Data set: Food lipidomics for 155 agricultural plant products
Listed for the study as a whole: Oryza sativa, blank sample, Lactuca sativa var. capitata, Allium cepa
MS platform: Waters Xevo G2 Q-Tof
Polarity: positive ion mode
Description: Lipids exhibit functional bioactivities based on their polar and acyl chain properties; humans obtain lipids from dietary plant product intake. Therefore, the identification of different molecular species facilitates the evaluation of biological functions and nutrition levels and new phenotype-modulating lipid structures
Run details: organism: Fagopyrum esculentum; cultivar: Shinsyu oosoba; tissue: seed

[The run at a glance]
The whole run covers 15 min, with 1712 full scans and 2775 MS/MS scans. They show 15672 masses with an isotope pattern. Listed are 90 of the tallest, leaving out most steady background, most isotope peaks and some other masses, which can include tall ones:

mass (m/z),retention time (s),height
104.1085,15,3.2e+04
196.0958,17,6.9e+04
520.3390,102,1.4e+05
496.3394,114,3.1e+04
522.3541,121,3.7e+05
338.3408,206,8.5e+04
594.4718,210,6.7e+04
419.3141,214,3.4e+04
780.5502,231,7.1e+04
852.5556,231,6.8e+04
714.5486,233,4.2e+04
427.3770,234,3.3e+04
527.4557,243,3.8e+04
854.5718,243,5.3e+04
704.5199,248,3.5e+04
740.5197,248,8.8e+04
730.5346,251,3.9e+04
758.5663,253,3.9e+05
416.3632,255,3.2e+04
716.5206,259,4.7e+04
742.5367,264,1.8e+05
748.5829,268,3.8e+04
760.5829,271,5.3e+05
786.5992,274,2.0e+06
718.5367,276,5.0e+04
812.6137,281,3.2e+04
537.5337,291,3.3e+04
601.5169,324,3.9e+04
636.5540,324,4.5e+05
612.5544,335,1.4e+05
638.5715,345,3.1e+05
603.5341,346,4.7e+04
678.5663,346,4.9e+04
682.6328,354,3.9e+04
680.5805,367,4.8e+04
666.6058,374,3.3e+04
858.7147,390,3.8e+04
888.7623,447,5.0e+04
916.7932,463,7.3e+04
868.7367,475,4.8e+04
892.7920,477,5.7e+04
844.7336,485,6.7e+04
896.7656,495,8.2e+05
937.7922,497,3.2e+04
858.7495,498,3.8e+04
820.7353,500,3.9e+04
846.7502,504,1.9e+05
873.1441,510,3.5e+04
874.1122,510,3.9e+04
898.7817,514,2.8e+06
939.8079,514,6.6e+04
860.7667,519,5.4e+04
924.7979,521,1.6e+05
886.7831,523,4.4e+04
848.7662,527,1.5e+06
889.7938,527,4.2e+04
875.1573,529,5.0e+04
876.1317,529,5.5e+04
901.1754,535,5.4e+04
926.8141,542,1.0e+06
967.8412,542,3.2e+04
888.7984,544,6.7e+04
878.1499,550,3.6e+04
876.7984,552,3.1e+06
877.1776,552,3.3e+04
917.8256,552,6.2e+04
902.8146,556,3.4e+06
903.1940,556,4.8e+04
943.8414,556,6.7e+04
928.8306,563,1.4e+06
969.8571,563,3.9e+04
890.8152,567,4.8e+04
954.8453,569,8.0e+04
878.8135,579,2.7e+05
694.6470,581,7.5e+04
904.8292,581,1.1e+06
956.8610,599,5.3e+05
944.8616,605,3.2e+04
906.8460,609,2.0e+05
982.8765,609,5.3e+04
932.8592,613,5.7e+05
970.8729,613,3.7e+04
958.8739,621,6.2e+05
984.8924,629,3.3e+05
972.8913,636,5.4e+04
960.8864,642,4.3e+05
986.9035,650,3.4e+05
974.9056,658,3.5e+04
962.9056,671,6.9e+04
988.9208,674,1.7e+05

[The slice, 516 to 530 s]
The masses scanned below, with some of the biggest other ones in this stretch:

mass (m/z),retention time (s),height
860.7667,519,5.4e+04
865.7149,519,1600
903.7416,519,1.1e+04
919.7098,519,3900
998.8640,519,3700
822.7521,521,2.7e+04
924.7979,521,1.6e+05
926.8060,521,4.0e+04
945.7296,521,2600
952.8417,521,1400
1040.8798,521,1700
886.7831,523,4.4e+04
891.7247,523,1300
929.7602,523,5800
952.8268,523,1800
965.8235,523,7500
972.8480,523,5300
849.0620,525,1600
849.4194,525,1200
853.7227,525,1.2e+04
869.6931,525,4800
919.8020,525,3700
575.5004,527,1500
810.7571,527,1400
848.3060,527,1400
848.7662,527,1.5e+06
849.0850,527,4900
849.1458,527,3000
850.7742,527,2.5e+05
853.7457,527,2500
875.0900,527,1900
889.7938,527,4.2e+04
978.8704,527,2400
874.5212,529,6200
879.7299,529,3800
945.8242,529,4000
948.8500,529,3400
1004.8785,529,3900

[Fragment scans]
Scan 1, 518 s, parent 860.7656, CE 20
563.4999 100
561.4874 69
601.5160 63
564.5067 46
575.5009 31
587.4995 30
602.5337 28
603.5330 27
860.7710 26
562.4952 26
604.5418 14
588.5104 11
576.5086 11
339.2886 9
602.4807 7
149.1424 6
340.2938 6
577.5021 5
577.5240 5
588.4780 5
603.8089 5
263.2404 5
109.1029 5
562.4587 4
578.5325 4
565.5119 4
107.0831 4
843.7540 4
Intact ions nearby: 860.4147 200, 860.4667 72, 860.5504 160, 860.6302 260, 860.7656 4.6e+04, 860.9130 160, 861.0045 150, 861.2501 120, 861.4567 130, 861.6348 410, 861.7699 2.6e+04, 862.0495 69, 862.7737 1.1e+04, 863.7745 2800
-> Ion formula C54H102NO6+; adduct and structure open. Class: Glycerolipids.
Peak formulas, by exact mass:
  339.2886 = C21H39O3+
  561.4874 = C36H65O4+
  562.4952 = C36H66O4+•
  563.4999 = C36H67O4+
  575.5009 = C37H67O4+
  576.5086 = C37H68O4+•
  588.5104 = C38H68O4+•
  601.5160 = C39H69O4+
  602.5337 = C35H72NO6+
  603.5330 = C39H71O4+
  604.5418 = C39H72O4+•
  860.7710 = precursor

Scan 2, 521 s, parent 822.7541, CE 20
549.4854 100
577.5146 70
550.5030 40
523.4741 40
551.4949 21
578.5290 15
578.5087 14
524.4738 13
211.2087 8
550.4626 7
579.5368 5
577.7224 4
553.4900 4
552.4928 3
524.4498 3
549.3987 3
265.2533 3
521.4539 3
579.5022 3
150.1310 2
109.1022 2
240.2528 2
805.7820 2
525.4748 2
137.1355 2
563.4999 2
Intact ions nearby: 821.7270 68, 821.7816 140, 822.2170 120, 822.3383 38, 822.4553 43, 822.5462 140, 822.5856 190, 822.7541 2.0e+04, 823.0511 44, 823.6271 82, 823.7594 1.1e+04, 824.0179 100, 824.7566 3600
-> [M+NH4]+ of TG 48:1, C51H96O6 (rule-based lipid annotation). Only the total of carbons and double bonds is known.
Peak formulas, by exact mass:
  523.4741 = C33H63O4+
  549.4854 = C35H65O4+
  579.5368 = C37H71O4+

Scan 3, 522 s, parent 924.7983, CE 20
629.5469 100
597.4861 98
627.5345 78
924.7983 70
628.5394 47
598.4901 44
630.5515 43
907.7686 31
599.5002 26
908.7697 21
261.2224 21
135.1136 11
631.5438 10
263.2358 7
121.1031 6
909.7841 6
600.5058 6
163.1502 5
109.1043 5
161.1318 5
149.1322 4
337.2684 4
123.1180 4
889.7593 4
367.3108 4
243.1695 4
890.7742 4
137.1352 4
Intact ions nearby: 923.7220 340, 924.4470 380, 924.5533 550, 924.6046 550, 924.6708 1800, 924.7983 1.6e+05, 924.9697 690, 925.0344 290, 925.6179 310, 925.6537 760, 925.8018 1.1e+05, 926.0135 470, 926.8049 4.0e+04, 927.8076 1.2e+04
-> Ion formula C59H106NO6+; adduct and structure open. Class: Glycerolipids.
Peak formulas, by exact mass:
  149.1322 = C11H17+
  161.1318 = C12H17+
  261.2224 = C18H29O+
  263.2358 = C18H31O+
  597.4861 = C39H65O4+
  599.5002 = C39H67O4+
  627.5345 = C41H71O4+
  628.5394 = C41H72O4+•
  629.5469 = C41H73O4+
  889.7593 = C59H101O5+ (loss of H2O + NH3)
  908.7697 = C58H102NO6+ (loss of CH4)
  924.7983 = precursor

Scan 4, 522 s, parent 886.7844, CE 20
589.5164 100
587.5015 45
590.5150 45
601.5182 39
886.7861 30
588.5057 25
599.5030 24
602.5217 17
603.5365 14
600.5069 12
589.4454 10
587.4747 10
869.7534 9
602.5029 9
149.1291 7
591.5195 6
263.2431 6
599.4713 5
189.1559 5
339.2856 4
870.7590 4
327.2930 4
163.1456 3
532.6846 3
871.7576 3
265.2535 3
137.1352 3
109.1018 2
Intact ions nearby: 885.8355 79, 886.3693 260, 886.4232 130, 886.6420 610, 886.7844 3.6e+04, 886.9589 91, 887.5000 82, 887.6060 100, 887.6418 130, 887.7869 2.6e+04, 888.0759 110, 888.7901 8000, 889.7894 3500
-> Ion formula C56H104NO6+; adduct and structure open. Class: Glycerolipids.
Peak formulas, by exact mass:
  587.5015 = C38H67O4+
  589.4454 = C36H61O6+
  589.5164 = C38H69O4+
  590.5150 = C37H68NO4+
  599.5030 = C39H67O4+
  601.5182 = C39H69O4+
  603.5365 = C39H71O4+
  886.7861 = precursor

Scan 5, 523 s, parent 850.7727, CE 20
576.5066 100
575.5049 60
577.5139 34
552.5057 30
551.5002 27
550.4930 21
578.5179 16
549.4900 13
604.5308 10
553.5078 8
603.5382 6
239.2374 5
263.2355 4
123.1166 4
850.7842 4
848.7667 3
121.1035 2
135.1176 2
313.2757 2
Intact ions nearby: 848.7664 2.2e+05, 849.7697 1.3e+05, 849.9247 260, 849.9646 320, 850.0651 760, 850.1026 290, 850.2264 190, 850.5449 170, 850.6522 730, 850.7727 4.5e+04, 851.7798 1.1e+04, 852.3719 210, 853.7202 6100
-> Ion formula C53H102NO6+; adduct and structure open. What was isolated is the M+2 isotope of that ion.

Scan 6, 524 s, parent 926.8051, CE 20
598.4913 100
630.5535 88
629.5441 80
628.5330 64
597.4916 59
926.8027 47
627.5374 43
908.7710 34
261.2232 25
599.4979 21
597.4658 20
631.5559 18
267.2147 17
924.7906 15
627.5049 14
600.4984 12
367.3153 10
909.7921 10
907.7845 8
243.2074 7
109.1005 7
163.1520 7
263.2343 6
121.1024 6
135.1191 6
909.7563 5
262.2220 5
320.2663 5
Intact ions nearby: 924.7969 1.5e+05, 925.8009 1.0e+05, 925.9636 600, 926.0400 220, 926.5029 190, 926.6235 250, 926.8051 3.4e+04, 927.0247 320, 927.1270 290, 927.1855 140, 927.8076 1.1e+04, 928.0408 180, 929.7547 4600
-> Ion formula C59H106NO6+; adduct and structure open. What was isolated is the M+2 isotope of that ion.

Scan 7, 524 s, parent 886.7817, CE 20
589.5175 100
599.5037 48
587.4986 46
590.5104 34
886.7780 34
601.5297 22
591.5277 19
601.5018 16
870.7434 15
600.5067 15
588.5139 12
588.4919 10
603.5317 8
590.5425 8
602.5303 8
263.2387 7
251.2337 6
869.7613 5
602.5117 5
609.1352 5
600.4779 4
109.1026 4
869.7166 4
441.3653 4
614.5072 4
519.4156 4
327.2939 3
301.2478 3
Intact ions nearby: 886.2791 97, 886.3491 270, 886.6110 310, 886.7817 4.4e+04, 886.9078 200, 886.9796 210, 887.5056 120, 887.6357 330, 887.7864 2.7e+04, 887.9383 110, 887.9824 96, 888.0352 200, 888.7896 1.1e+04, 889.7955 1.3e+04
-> Ion formula C56H104NO6+; adduct and structure open. Class: Glycerolipids. A better scan would help confirm this.
Peak formulas, by exact mass:
  263.2387 = C18H31O+
  588.5139 = C38H68O4+•
  589.5175 = C38H69O4+
  599.5037 = C39H67O4+
  602.5117 = C38H68NO4+
  603.5317 = C39H71O4+
  869.7613 = C56H101O6+ (loss of NH3)
  886.7780 = precursor

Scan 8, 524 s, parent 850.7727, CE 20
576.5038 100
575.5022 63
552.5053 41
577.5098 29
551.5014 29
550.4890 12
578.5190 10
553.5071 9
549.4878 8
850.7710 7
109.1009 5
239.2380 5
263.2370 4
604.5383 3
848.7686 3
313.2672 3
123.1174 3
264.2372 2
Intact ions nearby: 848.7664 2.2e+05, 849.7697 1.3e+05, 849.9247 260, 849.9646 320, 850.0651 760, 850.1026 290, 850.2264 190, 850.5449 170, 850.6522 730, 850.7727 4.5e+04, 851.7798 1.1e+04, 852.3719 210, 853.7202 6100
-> Ion formula C53H102NO6+; adduct and structure open. What was isolated is the M+2 isotope of that ion.

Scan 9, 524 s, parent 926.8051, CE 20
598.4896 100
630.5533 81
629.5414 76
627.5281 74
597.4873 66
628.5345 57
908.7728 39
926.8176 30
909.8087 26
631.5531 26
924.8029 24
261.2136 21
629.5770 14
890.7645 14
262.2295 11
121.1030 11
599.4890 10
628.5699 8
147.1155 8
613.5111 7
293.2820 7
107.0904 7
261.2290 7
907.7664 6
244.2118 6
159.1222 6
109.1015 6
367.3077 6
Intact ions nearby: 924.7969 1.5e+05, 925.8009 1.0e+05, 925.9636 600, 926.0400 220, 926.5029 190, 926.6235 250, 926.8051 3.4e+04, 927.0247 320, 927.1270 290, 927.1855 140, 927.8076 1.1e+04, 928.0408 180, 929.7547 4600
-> Ion formula C59H106NO6+; adduct and structure open. What was isolated is the M+2 isotope of that ion.

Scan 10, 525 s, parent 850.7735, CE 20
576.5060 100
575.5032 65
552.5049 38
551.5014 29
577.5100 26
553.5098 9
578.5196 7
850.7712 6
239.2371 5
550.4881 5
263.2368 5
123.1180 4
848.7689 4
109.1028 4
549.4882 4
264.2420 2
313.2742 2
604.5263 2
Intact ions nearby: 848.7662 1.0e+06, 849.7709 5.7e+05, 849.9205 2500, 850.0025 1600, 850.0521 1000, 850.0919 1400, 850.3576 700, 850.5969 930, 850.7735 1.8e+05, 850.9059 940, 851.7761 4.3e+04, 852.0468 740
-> Ion formula C53H102NO6+; adduct and structure open. What was isolated is the M+2 isotope of that ion.

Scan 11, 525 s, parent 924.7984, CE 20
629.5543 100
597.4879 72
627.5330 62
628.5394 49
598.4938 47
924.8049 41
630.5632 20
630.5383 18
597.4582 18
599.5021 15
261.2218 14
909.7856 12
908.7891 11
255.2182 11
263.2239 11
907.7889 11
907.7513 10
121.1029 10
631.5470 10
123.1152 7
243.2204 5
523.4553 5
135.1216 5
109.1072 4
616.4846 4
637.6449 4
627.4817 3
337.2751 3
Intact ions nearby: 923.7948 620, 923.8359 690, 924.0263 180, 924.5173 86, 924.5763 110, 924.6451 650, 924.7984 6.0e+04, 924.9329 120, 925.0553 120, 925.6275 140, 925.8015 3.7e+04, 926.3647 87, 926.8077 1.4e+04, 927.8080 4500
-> Ion formula C59H106NO6+; adduct and structure open. Class: Glycerolipids. A better scan would help confirm this.
Peak formulas, by exact mass:
  261.2218 = C18H29O+
  263.2239 = C17H29NO+•
  597.4879 = C39H65O4+
  598.4938 = C39H66O4+•
  599.5021 = C39H67O4+
  627.5330 = C41H71O4+
  628.5394 = C41H72O4+•
  629.5543 = C41H73O4+
  630.5632 = C37H76NO6+
  924.8049 = precursor

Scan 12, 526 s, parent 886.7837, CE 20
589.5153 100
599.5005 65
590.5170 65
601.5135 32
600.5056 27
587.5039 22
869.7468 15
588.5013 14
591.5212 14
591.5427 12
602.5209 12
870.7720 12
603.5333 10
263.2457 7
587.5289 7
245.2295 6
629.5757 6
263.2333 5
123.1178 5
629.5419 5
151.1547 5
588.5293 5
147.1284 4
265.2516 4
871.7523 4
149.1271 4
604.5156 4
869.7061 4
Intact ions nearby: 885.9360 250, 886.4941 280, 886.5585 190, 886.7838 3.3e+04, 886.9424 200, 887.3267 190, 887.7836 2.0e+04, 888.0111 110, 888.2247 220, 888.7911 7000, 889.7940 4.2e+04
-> Ion formula C56H104NO6+; adduct and structure open.

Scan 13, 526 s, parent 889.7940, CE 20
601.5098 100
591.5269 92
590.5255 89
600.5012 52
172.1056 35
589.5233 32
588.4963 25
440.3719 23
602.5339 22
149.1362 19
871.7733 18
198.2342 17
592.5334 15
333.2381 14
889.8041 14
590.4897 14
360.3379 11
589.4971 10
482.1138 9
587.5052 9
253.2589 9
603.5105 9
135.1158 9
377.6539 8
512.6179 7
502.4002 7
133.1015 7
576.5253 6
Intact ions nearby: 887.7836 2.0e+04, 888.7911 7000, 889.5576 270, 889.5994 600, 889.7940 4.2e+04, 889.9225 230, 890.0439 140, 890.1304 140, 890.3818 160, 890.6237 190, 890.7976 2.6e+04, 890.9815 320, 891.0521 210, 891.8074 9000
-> Ion formula C55H105N2O6+; adduct and structure open. Another ion of the same compound would help confirm this.
Peak formulas, by exact mass:
  133.1015 = C10H13+
  333.2381 = C16H33N2O5+
  360.3379 = C25H44O+•
  440.3719 = C26H50NO4+
  587.5052 = C38H67O4+
  588.4963 = C37H66NO4+
  590.4897 = C37H66O5+•
  592.5334 = C37H70NO4+
  601.5098 = C38H67NO4+•
  602.5339 = C35H72NO6+
  603.5105 = C37H67N2O4+
  889.8041 = precursor

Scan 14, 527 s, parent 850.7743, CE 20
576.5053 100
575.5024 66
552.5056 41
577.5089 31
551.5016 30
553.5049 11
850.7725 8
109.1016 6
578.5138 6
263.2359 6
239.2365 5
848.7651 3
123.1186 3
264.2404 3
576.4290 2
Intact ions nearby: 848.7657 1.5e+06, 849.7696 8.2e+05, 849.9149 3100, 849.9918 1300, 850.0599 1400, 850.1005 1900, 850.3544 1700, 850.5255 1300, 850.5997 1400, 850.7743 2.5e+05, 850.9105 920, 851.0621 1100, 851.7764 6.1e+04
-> Ion formula C53H102NO6+; adduct and structure open. What was isolated is the M+2 isotope of that ion.

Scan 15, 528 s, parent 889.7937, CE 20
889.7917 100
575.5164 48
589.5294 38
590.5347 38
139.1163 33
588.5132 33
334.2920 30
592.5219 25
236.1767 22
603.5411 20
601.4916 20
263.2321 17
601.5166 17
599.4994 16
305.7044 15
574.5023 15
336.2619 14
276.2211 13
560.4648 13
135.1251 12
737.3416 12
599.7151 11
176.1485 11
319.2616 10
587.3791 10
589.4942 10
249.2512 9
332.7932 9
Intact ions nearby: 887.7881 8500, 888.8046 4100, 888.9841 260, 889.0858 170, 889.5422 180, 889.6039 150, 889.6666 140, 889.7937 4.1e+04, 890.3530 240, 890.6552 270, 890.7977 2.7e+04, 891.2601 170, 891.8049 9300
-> Ion formula C55H105N2O6+; adduct and structure open. Another ion of the same compound would help confirm this.
Peak formulas, by exact mass:
  236.1767 = C15H24O2+•
  263.2321 = C13H31N2O3+
  276.2211 = C17H28N2O+•
  319.2616 = C21H35O2+
  560.4648 = C35H62NO4+
  574.5023 = C33H68NO6+
  575.5164 = C36H67N2O3+
  588.5132 = C38H68O4+•
  589.4942 = C36H65N2O4+
  589.5294 = C37H69N2O3+
  590.5347 = C34H72NO6+
  599.4994 = C34H67N2O6+
  889.7917 = precursor

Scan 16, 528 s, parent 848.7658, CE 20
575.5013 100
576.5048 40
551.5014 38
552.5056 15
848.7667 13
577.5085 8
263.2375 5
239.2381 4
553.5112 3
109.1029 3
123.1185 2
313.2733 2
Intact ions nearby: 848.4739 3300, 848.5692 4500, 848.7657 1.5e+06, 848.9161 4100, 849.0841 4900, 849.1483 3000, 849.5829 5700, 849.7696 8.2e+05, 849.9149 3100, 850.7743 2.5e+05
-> triacylglycerol; TG 50:2; C53H98O6; [M+NH4]+. Sum composition; the individual chains are not resolved.
Peak formulas, by exact mass:
  239.2381 = C16H31O+
  263.2375 = C18H31O+
  551.5014 = C35H67O4+
  575.5013 = C37H67O4+
  848.7667 = precursor

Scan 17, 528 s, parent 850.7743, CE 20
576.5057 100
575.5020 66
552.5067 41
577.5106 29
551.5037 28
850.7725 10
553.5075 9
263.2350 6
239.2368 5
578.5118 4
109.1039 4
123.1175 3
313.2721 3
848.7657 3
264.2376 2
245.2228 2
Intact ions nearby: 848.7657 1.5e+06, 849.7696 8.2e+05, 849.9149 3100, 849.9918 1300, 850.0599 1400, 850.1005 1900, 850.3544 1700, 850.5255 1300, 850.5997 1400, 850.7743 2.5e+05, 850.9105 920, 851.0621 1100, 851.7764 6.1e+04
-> Ion formula C53H102NO6+; adduct and structure open. What was isolated is the M+2 isotope of that ion.

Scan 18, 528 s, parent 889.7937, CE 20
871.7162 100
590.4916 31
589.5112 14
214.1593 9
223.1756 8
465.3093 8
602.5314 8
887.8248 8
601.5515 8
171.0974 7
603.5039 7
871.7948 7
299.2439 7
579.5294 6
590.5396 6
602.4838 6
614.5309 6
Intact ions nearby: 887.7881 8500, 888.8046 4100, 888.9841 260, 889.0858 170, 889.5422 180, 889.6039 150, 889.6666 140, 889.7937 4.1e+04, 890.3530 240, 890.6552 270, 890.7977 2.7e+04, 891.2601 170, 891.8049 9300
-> Ion formula C55H105N2O6+; adduct and structure open. Another ion of the same compound would help confirm this.

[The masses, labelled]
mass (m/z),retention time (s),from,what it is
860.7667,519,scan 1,C54H102NO6+
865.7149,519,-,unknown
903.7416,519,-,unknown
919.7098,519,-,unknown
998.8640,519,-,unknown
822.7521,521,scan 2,"TG 48:1, C51H96O6 [M+NH4]+"
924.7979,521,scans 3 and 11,"C59H106NO6+, which with 929.7602 and 945.7296 fits [M+NH4]+ of C59H102O6"
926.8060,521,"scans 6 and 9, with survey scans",probably an isotope peak of 924.7979
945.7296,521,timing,probably [M+K]+ of the molecule that gives 924.7979 (C59H102O6)
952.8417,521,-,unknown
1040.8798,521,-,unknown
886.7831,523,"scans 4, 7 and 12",C56H104NO6+
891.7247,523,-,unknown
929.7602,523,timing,probably [M+Na]+ of the molecule that gives 924.7979 (C59H102O6)
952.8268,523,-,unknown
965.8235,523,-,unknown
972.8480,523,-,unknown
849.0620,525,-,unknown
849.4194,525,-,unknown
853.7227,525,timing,probably [M+Na]+ of the molecule that gives 848.7662 (TG 50:2)
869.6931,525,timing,probably [M+K]+ of the molecule that gives 848.7662 (TG 50:2)
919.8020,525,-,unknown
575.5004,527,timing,probably an in-source fragment of the molecule that gives 848.7662 (TG 50:2)
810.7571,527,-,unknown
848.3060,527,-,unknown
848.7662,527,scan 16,"TG 50:2, C53H98O6 [M+NH4]+"
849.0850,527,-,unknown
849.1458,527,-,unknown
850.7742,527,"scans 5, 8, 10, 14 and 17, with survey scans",probably an isotope peak of 848.7662
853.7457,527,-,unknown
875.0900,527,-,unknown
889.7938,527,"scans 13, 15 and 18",probably C55H105N2O6+
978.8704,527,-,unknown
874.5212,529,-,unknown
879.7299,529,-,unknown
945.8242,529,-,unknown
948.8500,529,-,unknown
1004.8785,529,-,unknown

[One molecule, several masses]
- At 521 s, 3 masses probably come from one molecule, C59H102O6: 924.7979 [M+NH4]+, 929.7602 [M+Na]+ and 945.7296 [M+K]+.
- At 527 s, 4 masses probably come from one molecule, TG 50:2 (C53H98O6): 848.7662 [M+NH4]+, 853.7227 [M+Na]+, 869.6931 [M+K]+ and 575.5004 fragment.